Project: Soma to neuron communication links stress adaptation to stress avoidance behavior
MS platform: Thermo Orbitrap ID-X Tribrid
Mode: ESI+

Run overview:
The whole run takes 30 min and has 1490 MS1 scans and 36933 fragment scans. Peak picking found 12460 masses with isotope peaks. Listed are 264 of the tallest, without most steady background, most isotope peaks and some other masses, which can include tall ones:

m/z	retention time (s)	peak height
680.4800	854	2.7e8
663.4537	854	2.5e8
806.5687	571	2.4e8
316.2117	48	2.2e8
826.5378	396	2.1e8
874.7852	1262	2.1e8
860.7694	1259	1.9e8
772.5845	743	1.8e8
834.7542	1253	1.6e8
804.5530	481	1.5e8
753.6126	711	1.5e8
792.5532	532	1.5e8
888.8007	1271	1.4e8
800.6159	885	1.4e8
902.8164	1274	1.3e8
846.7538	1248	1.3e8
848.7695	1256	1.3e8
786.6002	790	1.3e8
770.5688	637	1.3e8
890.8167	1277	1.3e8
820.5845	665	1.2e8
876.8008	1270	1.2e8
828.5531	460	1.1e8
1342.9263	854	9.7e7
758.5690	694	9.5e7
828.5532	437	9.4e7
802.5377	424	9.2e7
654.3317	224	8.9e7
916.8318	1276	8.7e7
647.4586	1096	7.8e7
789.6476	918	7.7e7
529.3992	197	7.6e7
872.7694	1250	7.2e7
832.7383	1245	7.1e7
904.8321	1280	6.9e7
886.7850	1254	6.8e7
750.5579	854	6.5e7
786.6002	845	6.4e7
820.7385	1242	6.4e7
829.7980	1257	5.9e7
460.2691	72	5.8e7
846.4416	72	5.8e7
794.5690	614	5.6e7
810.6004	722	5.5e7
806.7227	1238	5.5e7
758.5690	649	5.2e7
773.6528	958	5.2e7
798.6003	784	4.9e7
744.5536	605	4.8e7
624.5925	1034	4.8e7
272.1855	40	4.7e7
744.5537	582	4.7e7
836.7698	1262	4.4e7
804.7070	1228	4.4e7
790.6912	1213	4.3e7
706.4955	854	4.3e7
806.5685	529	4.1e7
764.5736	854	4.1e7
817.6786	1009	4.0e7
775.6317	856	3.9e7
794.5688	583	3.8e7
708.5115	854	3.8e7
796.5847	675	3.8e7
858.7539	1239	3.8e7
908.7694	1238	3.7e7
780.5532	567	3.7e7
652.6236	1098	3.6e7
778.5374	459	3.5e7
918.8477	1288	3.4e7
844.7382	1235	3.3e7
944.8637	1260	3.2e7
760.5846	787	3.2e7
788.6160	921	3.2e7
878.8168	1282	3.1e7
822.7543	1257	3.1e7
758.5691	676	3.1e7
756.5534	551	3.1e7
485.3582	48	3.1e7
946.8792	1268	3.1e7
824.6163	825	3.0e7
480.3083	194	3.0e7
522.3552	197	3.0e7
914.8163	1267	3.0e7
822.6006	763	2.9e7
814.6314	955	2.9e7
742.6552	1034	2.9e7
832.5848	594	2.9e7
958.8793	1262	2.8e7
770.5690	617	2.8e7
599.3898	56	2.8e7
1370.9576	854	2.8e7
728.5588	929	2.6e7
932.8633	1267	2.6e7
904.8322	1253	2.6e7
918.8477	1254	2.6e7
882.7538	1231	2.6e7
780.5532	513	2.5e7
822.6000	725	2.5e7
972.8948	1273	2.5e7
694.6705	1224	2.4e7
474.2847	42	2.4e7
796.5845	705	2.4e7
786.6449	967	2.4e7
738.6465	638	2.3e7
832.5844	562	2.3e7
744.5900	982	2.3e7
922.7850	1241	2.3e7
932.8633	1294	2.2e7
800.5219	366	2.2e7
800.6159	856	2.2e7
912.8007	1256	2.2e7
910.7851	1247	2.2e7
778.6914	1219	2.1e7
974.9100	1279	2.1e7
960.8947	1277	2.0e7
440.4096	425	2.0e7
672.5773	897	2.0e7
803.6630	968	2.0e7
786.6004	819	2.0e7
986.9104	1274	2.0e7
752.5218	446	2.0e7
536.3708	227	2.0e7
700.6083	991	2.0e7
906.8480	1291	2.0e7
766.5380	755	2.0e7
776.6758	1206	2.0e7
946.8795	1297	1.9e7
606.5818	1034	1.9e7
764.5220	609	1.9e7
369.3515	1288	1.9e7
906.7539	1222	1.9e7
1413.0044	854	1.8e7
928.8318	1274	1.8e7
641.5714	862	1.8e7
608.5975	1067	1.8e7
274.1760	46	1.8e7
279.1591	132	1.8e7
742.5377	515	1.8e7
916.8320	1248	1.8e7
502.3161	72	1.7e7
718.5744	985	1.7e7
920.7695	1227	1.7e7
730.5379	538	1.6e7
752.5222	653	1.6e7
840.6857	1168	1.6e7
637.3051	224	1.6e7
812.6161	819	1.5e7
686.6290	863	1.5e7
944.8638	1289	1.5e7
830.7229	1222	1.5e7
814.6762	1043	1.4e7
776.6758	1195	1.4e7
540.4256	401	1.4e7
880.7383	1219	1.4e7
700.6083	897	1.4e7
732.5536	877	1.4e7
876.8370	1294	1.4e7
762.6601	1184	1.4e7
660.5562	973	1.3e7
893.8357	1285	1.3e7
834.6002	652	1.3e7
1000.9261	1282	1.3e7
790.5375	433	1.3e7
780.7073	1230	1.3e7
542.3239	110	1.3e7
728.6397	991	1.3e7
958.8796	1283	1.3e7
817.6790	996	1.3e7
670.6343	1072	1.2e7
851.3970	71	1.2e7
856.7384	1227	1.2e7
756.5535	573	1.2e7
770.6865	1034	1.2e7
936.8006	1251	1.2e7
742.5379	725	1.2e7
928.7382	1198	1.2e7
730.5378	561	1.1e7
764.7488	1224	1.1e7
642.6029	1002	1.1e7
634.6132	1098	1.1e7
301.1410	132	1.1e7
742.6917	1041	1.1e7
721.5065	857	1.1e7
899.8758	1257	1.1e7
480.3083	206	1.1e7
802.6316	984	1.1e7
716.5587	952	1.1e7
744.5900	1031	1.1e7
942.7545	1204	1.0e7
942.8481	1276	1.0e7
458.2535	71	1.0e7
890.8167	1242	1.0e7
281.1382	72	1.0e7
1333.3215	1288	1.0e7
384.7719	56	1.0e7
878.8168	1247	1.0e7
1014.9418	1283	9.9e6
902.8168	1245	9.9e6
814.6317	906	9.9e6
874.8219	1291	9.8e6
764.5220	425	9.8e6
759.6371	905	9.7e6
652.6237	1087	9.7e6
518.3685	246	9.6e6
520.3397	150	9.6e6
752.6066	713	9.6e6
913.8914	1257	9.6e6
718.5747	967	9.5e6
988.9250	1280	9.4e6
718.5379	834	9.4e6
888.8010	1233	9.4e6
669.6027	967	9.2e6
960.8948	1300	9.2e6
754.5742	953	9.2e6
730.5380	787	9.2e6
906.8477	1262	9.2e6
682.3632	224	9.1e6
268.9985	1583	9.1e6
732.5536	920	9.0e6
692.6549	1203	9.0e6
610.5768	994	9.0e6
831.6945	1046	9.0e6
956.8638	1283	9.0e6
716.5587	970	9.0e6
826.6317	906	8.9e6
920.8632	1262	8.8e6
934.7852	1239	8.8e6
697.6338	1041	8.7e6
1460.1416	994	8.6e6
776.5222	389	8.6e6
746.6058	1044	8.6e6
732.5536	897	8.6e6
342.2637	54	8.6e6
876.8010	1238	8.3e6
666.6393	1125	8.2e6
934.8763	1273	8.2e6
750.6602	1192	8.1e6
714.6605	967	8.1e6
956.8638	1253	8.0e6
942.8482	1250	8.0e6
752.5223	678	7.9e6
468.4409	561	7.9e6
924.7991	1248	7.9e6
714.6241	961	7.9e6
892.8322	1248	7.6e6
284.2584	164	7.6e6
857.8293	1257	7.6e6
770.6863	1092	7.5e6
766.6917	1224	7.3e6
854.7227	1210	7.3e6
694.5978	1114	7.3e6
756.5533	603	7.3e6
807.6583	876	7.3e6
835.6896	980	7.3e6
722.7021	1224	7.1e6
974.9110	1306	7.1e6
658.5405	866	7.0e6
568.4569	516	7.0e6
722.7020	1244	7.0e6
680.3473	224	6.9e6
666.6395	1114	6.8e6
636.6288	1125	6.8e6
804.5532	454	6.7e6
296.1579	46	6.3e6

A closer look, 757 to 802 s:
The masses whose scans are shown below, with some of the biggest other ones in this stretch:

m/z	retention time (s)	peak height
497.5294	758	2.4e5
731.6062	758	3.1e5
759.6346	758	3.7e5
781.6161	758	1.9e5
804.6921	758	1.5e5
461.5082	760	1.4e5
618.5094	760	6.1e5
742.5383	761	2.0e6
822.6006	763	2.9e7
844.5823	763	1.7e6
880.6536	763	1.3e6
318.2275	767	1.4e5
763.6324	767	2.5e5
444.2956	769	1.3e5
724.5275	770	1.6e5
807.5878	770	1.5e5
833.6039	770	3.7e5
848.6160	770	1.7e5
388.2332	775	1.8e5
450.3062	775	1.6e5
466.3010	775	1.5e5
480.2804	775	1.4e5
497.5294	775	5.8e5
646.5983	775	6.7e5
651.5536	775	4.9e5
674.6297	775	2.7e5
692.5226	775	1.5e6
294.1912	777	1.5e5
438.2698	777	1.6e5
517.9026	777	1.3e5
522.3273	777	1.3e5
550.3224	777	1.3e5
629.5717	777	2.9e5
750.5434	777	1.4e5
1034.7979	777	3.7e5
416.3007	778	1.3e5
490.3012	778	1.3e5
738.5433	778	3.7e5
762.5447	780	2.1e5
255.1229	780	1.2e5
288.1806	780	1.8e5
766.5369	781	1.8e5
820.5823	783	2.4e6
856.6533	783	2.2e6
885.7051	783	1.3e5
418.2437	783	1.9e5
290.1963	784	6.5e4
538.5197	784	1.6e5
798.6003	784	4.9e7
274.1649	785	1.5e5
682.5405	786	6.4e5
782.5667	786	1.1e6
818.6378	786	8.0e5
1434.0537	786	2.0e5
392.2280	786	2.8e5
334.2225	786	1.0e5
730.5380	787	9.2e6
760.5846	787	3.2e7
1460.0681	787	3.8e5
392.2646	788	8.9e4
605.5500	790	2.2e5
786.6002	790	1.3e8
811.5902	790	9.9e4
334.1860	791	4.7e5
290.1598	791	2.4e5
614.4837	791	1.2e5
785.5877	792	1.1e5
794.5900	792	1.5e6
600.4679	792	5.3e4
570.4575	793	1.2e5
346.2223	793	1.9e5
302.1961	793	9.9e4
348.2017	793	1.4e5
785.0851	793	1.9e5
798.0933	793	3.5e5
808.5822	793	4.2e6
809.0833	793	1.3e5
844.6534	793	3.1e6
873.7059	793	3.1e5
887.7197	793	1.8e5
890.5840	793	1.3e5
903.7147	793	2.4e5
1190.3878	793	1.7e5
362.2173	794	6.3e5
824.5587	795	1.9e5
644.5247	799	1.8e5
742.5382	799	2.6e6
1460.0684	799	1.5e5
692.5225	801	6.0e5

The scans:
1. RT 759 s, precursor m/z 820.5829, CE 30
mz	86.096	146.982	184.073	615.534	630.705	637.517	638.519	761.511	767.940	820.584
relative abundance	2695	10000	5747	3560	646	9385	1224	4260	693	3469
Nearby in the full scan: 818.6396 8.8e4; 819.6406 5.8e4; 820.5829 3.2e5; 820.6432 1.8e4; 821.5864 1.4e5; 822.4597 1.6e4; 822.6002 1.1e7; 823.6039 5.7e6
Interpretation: Ion formula probably C45H84NNaO8P+.
Assigned peaks:
m/z 86.096 C5H12N+
m/z 146.982 C2H5NaO4P+
m/z 615.534 C40H71O4+
m/z 820.584 C45H84NNaO8P+ (precursor)

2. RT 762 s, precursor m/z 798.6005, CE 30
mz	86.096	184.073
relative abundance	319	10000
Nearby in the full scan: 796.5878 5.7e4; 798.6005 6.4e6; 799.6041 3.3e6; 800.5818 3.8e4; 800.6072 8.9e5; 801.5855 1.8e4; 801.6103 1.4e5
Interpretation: Ion formula probably C45H85NO8P+.
Assigned peaks:
m/z 184.073 C5H15NO4P+

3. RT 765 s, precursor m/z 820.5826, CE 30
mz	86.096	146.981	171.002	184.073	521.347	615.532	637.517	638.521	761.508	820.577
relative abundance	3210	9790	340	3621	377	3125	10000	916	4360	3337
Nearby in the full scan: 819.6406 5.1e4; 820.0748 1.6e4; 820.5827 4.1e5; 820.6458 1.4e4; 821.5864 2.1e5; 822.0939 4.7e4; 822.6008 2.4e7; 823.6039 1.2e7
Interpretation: Ion formula probably C45H84NNaO8P+.
Assigned peaks:
m/z 86.096 C5H12N+
m/z 146.981 C2H5NaO4P+
m/z 761.508 C42H75NaO8P+ (loss of C3H9N)
m/z 820.577 C45H84NNaO8P+ (precursor)

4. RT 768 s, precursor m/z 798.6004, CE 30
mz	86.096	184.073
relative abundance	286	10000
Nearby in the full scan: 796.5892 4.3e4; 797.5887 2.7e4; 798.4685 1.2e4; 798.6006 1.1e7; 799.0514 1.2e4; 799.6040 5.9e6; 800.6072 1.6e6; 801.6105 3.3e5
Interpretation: Ion formula probably C45H85NO8P+.
Assigned peaks:
m/z 184.073 C5H15NO4P+

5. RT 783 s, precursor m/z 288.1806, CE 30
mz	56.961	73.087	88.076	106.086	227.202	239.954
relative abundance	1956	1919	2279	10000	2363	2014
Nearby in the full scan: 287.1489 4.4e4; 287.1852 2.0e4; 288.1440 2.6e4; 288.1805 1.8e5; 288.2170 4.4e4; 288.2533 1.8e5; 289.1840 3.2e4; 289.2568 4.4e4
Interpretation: The ion is C14H26NO5+. A better scan would help confirm this. The spectrum may be mixed.
Assigned peaks:
m/z 88.076 C4H10NO+
m/z 106.086 C4H12NO2+

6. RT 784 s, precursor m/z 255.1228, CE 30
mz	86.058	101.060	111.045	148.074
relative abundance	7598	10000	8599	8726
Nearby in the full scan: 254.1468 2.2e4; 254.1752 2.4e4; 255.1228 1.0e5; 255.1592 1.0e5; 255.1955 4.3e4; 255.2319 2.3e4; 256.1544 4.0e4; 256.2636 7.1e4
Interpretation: Ion formula probably C13H19O5+. This ion alone may not settle the call. The spectrum may be mixed.
Assigned peaks:
m/z 101.060 C5H9O2+
m/z 111.045 C6H7O2+

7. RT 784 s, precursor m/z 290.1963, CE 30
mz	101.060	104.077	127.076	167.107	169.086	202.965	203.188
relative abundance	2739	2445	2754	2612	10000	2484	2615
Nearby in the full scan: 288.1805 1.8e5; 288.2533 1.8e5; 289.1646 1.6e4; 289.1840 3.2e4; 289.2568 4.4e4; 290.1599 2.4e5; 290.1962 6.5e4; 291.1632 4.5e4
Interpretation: Ion formula probably C14H28NO5+. This ion alone may not settle the call. Some main peaks are unassigned, so the spectrum may be mixed. The spectrum may be mixed.

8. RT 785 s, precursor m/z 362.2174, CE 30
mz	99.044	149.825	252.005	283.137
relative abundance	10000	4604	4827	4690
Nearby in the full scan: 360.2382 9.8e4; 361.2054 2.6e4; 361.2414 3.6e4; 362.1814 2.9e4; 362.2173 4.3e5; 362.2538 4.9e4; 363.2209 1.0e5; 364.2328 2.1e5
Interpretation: Ion formula probably C17H32NO7+. A better scan would help confirm this. Some main peaks are unassigned, so the spectrum may be mixed.

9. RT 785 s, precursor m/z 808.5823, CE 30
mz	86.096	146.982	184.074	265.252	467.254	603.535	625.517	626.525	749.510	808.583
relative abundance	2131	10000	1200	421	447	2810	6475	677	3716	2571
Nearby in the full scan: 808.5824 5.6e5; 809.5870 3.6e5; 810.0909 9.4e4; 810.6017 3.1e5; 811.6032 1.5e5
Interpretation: The ion is C44H84NNaO8P+. Class: Glycerophospholipids.
Assigned peaks:
m/z 86.096 C5H12N+
m/z 146.982 C2H5NaO4P+
m/z 265.252 C18H33O+
m/z 603.535 C39H71O4+
m/z 749.510 C41H75NaO8P+ (loss of C3H9N)
m/z 808.583 C44H84NNaO8P+ (precursor)

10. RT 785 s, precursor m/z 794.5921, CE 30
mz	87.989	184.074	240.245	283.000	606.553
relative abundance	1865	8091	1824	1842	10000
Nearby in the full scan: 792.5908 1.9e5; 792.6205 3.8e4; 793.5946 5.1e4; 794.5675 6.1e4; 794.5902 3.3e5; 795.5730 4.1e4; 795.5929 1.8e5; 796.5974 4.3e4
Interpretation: Ion formula probably C42H85NO10P+. A better scan would help confirm this.

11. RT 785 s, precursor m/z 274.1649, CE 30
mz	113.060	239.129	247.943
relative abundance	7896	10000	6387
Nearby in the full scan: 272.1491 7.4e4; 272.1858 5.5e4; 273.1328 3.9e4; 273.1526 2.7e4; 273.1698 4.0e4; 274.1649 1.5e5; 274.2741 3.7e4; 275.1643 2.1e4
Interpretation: The ion is C13H24NO5+. A better scan would help confirm this.

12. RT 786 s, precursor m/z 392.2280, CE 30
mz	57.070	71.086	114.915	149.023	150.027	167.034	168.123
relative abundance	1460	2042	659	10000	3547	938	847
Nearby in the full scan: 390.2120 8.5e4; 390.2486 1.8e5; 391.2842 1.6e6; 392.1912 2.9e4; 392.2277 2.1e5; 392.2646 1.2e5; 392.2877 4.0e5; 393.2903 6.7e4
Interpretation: Ion formula probably C18H34NO8+. This spectrum alone may not be enough to confirm it. The spectrum may be mixed.
Assigned peaks:
m/z 57.070 C4H9+
m/z 71.086 C5H11+
m/z 149.023 C8H5O3+
m/z 167.034 C8H7O4+

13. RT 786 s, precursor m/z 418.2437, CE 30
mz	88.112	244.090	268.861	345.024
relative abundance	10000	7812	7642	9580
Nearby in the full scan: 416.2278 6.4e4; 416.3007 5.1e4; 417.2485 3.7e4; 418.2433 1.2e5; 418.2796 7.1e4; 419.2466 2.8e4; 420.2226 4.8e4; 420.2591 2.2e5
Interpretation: Ion formula probably C20H36NO8+. A better scan would help confirm this. Some main peaks are unassigned, so the spectrum may be mixed.

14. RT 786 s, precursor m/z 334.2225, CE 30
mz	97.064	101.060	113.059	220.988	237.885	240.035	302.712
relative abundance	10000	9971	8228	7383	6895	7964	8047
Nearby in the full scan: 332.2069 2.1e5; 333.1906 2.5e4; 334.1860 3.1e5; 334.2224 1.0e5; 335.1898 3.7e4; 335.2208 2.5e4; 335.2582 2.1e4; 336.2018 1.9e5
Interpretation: The ion is C16H32NO6+. A better scan would help confirm this. Some main peaks are unassigned, so the spectrum may be mixed. The spectrum may be mixed.

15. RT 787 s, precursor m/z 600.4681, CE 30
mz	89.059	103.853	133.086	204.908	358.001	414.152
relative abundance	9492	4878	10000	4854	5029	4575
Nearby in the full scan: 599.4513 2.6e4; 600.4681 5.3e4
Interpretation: Tentatively Polidocanol, CCCCCCCCCCCCOCCOCCOCCOCCOCCOCCOCCOCCOCCO or a related isomer (C30H62O10, [M+NH4]+).
Assigned peaks:
m/z 89.059 C4H9O2+
m/z 133.086 C6H13O3+

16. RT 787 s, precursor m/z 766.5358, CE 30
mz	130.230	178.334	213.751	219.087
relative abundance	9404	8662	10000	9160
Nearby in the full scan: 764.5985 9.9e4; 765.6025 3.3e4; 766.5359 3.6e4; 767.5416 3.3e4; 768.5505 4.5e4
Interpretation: Ion formula probably C43H77NO8P+. A better scan would help confirm this. Some main peaks are unassigned, so the spectrum may be mixed.

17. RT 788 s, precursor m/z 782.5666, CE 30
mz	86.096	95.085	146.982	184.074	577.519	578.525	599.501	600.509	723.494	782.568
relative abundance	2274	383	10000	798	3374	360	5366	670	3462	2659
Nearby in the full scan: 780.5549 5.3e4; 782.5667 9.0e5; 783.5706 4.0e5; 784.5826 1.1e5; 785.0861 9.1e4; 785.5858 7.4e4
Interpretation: Likely the lipid PC 34:1 (C42H82NO8P, [M+Na]+).
Assigned peaks:
m/z 86.096 C5H12N+
m/z 146.982 C2H5NaO4P+
m/z 577.519 C37H69O4+
m/z 723.494 C39H73NaO8P+ (loss of C3H9N)
m/z 782.568 C42H82NNaO8P+ (precursor)

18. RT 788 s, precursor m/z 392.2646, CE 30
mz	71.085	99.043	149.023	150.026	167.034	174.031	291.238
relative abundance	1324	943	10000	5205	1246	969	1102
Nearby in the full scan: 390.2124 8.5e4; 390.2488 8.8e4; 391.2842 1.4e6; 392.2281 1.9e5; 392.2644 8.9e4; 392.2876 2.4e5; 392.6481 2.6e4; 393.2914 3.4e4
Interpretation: Ion formula probably C19H38NO7+. This spectrum alone may not be enough to confirm it. The spectrum may be mixed.
Assigned peaks:
m/z 71.085 C5H11+
m/z 99.043 C5H7O2+
m/z 149.023 C8H5O3+
m/z 167.034 C8H7O4+

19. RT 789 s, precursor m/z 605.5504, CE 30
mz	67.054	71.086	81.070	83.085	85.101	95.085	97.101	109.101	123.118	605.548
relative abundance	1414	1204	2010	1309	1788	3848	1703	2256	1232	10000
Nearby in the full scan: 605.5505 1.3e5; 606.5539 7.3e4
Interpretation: The ion is C39H73O4+. Class: Glycerolipids.
Assigned peaks:
m/z 67.054 C5H7+
m/z 71.086 C5H11+
m/z 81.070 C6H9+
m/z 83.085 C6H11+
m/z 85.101 C6H13+
m/z 95.085 C7H11+
m/z 97.101 C7H13+
m/z 109.101 C8H13+
m/z 123.118 C9H15+
m/z 605.548 C39H73O4+ (precursor)

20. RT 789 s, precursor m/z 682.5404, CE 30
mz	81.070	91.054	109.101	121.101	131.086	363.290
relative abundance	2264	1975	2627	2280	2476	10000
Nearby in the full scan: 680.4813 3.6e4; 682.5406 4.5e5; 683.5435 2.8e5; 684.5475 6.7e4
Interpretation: Ion formula probably C43H72NO5+. Class: Glycerolipids.
Assigned peaks:
m/z 81.070 C6H9+
m/z 91.054 C7H7+
m/z 109.101 C8H13+
m/z 121.101 C9H13+
m/z 131.086 C10H11+

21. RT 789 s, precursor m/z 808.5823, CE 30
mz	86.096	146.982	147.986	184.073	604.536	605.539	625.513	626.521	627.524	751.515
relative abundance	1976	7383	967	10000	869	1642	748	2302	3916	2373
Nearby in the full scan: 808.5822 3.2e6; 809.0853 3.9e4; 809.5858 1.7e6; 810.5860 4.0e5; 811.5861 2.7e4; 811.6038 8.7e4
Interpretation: Ion formula probably C44H84NNaO8P+. Class: Glycerophospholipids.
Assigned peaks:
m/z 86.096 C5H12N+
m/z 146.982 C2H5NaO4P+

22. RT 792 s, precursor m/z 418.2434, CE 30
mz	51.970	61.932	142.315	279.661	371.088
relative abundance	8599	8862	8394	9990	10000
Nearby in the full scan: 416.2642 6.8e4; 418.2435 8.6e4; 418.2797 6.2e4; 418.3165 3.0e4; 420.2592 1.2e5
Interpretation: Ion formula probably C20H36NO8+. A better scan would help confirm this. Some main peaks are unassigned, so the spectrum may be mixed. The spectrum may be mixed.

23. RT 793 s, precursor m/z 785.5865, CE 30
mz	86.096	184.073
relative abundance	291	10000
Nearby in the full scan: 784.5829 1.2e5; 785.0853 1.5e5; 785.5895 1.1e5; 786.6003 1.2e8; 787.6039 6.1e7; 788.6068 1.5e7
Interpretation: C44H83NO8P+; most likely C44H82NO8P as [M+H]+. No structure assigned. The selected precursor is its M+1 isotope peak. The spectrum may be mixed.

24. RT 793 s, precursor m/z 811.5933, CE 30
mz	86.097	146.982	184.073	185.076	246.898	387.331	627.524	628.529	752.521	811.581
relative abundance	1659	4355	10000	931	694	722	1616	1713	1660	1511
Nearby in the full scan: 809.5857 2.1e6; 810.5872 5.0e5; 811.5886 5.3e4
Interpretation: Ion formula probably C45H84N2O8P+.
Assigned peaks:
m/z 86.097 C5H12N+
m/z 184.073 C5H15NO4P+
m/z 628.529 C40H70NO4+
m/z 752.521 C42H75NO8P+ (loss of C3H9N)

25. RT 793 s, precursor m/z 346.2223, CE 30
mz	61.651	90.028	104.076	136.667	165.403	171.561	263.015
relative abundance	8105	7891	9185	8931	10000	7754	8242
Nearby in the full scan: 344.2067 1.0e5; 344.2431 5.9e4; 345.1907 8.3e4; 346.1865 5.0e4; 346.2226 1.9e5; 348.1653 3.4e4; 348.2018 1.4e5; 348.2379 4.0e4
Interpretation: Ion formula probably C17H32NO6+. A better scan would help confirm this. Some main peaks are unassigned, so the spectrum may be mixed.

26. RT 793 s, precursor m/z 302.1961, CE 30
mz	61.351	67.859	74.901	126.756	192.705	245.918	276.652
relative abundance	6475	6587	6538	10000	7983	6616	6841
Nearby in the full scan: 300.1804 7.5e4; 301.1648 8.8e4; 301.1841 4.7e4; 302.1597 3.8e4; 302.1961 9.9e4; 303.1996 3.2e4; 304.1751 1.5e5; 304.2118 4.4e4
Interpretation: The ion is C15H28NO5+. A better scan would help confirm this. Some main peaks are unassigned, so the spectrum may be mixed.

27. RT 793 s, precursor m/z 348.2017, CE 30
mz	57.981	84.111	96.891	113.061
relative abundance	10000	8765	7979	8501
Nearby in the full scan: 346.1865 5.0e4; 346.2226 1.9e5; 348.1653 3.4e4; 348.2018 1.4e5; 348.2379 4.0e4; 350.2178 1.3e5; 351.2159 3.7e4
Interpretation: Ion formula probably C16H30NO7+. This ion alone may not settle the call. Some main peaks are unassigned, so the spectrum may be mixed.

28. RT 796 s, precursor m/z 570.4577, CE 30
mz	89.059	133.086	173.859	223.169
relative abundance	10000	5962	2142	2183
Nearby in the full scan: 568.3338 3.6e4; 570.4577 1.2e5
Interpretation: Ion formula probably C29H64NO9+.
Assigned peaks:
m/z 89.059 C4H9O2+
m/z 133.086 C6H13O3+
m/z 223.169 C14H23O2+

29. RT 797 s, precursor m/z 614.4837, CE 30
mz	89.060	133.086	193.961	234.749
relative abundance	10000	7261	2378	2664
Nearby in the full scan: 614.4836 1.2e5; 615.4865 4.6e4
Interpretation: C31H68NO10+; most likely C31H64O10 as [M+NH4]+. No structure assigned.
Assigned peaks:
m/z 89.060 C4H9O2+
m/z 133.086 C6H13O3+
Chance of each structure for C31H64O10 [M+NH4]+:
0.26 CCCCCCCCCCCCCOCCOCCOCCOCCOCCOCCOCCOCCOCCO
0.74 something else

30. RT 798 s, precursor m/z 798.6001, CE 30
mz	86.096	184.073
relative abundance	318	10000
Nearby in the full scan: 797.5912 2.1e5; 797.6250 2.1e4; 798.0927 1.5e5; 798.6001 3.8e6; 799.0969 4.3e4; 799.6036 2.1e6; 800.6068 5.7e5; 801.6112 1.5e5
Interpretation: Ion formula probably C43H86NNaO8P+. This ion alone may not settle the call.

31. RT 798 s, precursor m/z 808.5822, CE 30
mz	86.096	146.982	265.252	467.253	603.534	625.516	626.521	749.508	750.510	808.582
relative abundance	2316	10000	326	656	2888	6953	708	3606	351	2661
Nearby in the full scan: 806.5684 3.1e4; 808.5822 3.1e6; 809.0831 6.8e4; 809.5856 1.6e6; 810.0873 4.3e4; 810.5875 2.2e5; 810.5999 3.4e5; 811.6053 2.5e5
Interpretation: The ion is C44H84NNaO8P+. Class: Glycerophospholipids.
Assigned peaks:
m/z 86.096 C5H12N+
m/z 146.982 C2H5NaO4P+
m/z 467.253 C23H41NaO6P+
m/z 603.534 C39H71O4+
m/z 749.508 C41H75NaO8P+ (loss of C3H9N)
m/z 808.582 C44H84NNaO8P+ (precursor)

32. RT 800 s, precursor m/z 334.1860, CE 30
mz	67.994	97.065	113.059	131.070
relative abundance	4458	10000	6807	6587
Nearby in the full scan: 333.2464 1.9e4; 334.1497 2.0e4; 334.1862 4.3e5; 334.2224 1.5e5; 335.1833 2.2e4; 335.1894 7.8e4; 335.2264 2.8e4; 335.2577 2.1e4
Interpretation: C15H28NO7+; most likely C15H24O7 as [M+NH4]+. No structure assigned. A better scan would help confirm this.
Assigned peaks:
m/z 97.065 C6H9O+
m/z 113.059 C6H9O2+
m/z 131.070 C6H11O3+

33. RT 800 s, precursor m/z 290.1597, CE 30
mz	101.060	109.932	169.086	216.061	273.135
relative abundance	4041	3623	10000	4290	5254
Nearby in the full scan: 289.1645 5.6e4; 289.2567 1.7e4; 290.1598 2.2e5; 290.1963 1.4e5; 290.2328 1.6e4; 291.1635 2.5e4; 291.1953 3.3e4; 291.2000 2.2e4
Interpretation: Ion formula probably C13H24NO6+.
Assigned peaks:
m/z 101.060 C5H9O2+
m/z 169.086 C9H13O3+

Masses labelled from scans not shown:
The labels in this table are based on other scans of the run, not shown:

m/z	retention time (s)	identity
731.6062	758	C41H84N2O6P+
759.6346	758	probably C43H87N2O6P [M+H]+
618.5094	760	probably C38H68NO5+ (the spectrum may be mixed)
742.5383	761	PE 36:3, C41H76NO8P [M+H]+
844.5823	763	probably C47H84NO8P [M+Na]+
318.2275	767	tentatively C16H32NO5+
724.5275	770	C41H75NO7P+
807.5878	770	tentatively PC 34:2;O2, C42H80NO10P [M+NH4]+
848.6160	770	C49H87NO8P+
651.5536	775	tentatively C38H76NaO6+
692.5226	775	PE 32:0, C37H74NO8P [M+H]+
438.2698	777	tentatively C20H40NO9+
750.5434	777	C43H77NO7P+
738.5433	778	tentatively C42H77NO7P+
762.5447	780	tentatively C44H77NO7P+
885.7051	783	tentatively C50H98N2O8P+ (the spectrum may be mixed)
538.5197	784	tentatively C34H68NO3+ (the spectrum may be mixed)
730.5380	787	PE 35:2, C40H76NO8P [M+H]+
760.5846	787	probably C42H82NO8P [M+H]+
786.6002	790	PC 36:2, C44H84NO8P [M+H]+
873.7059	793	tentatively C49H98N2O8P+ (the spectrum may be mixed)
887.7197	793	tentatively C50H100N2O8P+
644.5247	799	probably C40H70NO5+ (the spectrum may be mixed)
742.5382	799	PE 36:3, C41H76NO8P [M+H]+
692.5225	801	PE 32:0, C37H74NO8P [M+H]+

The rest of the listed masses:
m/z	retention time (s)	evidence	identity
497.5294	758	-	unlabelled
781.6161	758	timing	probably [M+Na]+ of the molecule that gives 759.6346 (C43H87N2O6P)
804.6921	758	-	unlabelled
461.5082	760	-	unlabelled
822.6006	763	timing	probably [M+H]+ of the molecule that gives 844.5823 (C47H84NO8P)
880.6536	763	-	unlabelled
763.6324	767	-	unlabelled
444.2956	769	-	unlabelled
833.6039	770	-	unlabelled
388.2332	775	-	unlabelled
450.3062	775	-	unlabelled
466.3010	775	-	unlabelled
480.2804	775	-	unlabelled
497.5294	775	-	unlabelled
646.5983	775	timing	probably [M+NH4]+ of the molecule that gives 651.5536 (tentatively C38H76O6)
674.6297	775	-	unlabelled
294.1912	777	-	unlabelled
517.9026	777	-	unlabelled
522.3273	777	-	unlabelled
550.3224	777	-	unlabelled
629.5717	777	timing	probably [M+H]+ of the molecule that gives 651.5536 (tentatively C38H76O6)
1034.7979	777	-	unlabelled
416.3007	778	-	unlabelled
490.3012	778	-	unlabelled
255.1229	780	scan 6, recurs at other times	tentatively C13H19O5+ (the spectrum may be mixed) (perhaps background, or a peak's tail)
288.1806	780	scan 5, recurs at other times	probably C14H26NO5+ (the spectrum may be mixed) (perhaps background, or a peak's tail)
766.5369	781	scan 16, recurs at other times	tentatively C43H77NO8P+ (the spectrum may be mixed) (perhaps background, or a peak's tail)
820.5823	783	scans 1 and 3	tentatively C45H84NNaO8P+
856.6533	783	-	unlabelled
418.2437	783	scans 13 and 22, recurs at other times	tentatively C20H36NO8+ (the spectrum may be mixed) (perhaps background, or a peak's tail)
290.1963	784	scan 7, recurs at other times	tentatively C14H28NO5+ (the spectrum may be mixed) (perhaps background, or a peak's tail)
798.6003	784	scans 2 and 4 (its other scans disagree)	tentatively C45H85NO8P+
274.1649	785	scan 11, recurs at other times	probably C13H24NO5+ (perhaps background, or a peak's tail)
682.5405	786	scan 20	tentatively C43H72NO5+
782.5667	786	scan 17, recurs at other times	likely PC 34:1, C42H82NO8P [M+Na]+ (perhaps background, or a peak's tail)
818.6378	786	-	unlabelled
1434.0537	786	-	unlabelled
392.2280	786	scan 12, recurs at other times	tentatively C18H34NO8+ (the spectrum may be mixed) (perhaps background, or a peak's tail)
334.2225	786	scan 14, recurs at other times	probably C16H32NO6+ (the spectrum may be mixed) (perhaps background, or a peak's tail)
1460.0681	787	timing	probably [2M+H]+ of the molecule that gives 730.5380 (PE 35:2)
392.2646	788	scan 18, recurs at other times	tentatively C19H38NO7+ (the spectrum may be mixed) (perhaps background, or a peak's tail)
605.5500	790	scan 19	C39H73O4+
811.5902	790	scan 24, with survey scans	probably an isotope peak of 808.5822, and not the ion that its scan alone suggests
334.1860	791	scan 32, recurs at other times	probably C15H24O7 [M+NH4]+ (perhaps background, or a peak's tail)
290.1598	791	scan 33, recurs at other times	tentatively C13H24NO6+ (perhaps background, or a peak's tail)
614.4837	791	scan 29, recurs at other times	probably C31H64O10 [M+NH4]+ (perhaps background, or a peak's tail)
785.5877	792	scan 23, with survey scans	probably an isotope peak of 785.0851
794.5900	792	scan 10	tentatively C42H85NO10P+
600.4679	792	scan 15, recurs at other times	tentatively Polidocanol or an isomer, C30H62O10 [M+NH4]+, usually a lab contaminant (perhaps background, or a peak's tail)
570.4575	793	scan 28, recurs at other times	tentatively C29H64NO9+ (perhaps background, or a peak's tail)
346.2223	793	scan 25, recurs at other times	tentatively C17H32NO6+ (the spectrum may be mixed) (perhaps background, or a peak's tail)
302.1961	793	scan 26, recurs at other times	probably C15H28NO5+ (the spectrum may be mixed) (perhaps background, or a peak's tail)
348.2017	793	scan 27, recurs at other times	tentatively C16H30NO7+ (the spectrum may be mixed) (perhaps background, or a peak's tail)
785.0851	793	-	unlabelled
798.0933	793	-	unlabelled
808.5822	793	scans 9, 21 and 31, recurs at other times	C44H84NNaO8P+ (perhaps background, or a peak's tail)
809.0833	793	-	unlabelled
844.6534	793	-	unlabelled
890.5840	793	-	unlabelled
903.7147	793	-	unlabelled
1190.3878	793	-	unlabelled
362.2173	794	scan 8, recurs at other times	tentatively C17H32NO7+ (the spectrum may be mixed) (perhaps background, or a peak's tail)
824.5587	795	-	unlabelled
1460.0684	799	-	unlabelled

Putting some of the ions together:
- At 758 s, 2 masses probably come from one molecule, C43H87N2O6P: 759.6346 [M+H]+ and 781.6161 [M+Na]+.
- At 763 s, 2 masses probably come from one molecule, C47H84NO8P: 844.5823 [M+Na]+ and 822.6006 [M+H]+.
- At 775 s, 3 masses probably come from one molecule, C38H76O6: 651.5536 [M+Na]+, 629.5717 [M+H]+ and 646.5983 [M+NH4]+.
- At 787 s, 2 masses probably come from one molecule, PE 35:2 (C40H76NO8P): 730.5380 [M+H]+ and 1460.0681 [2M+H]+.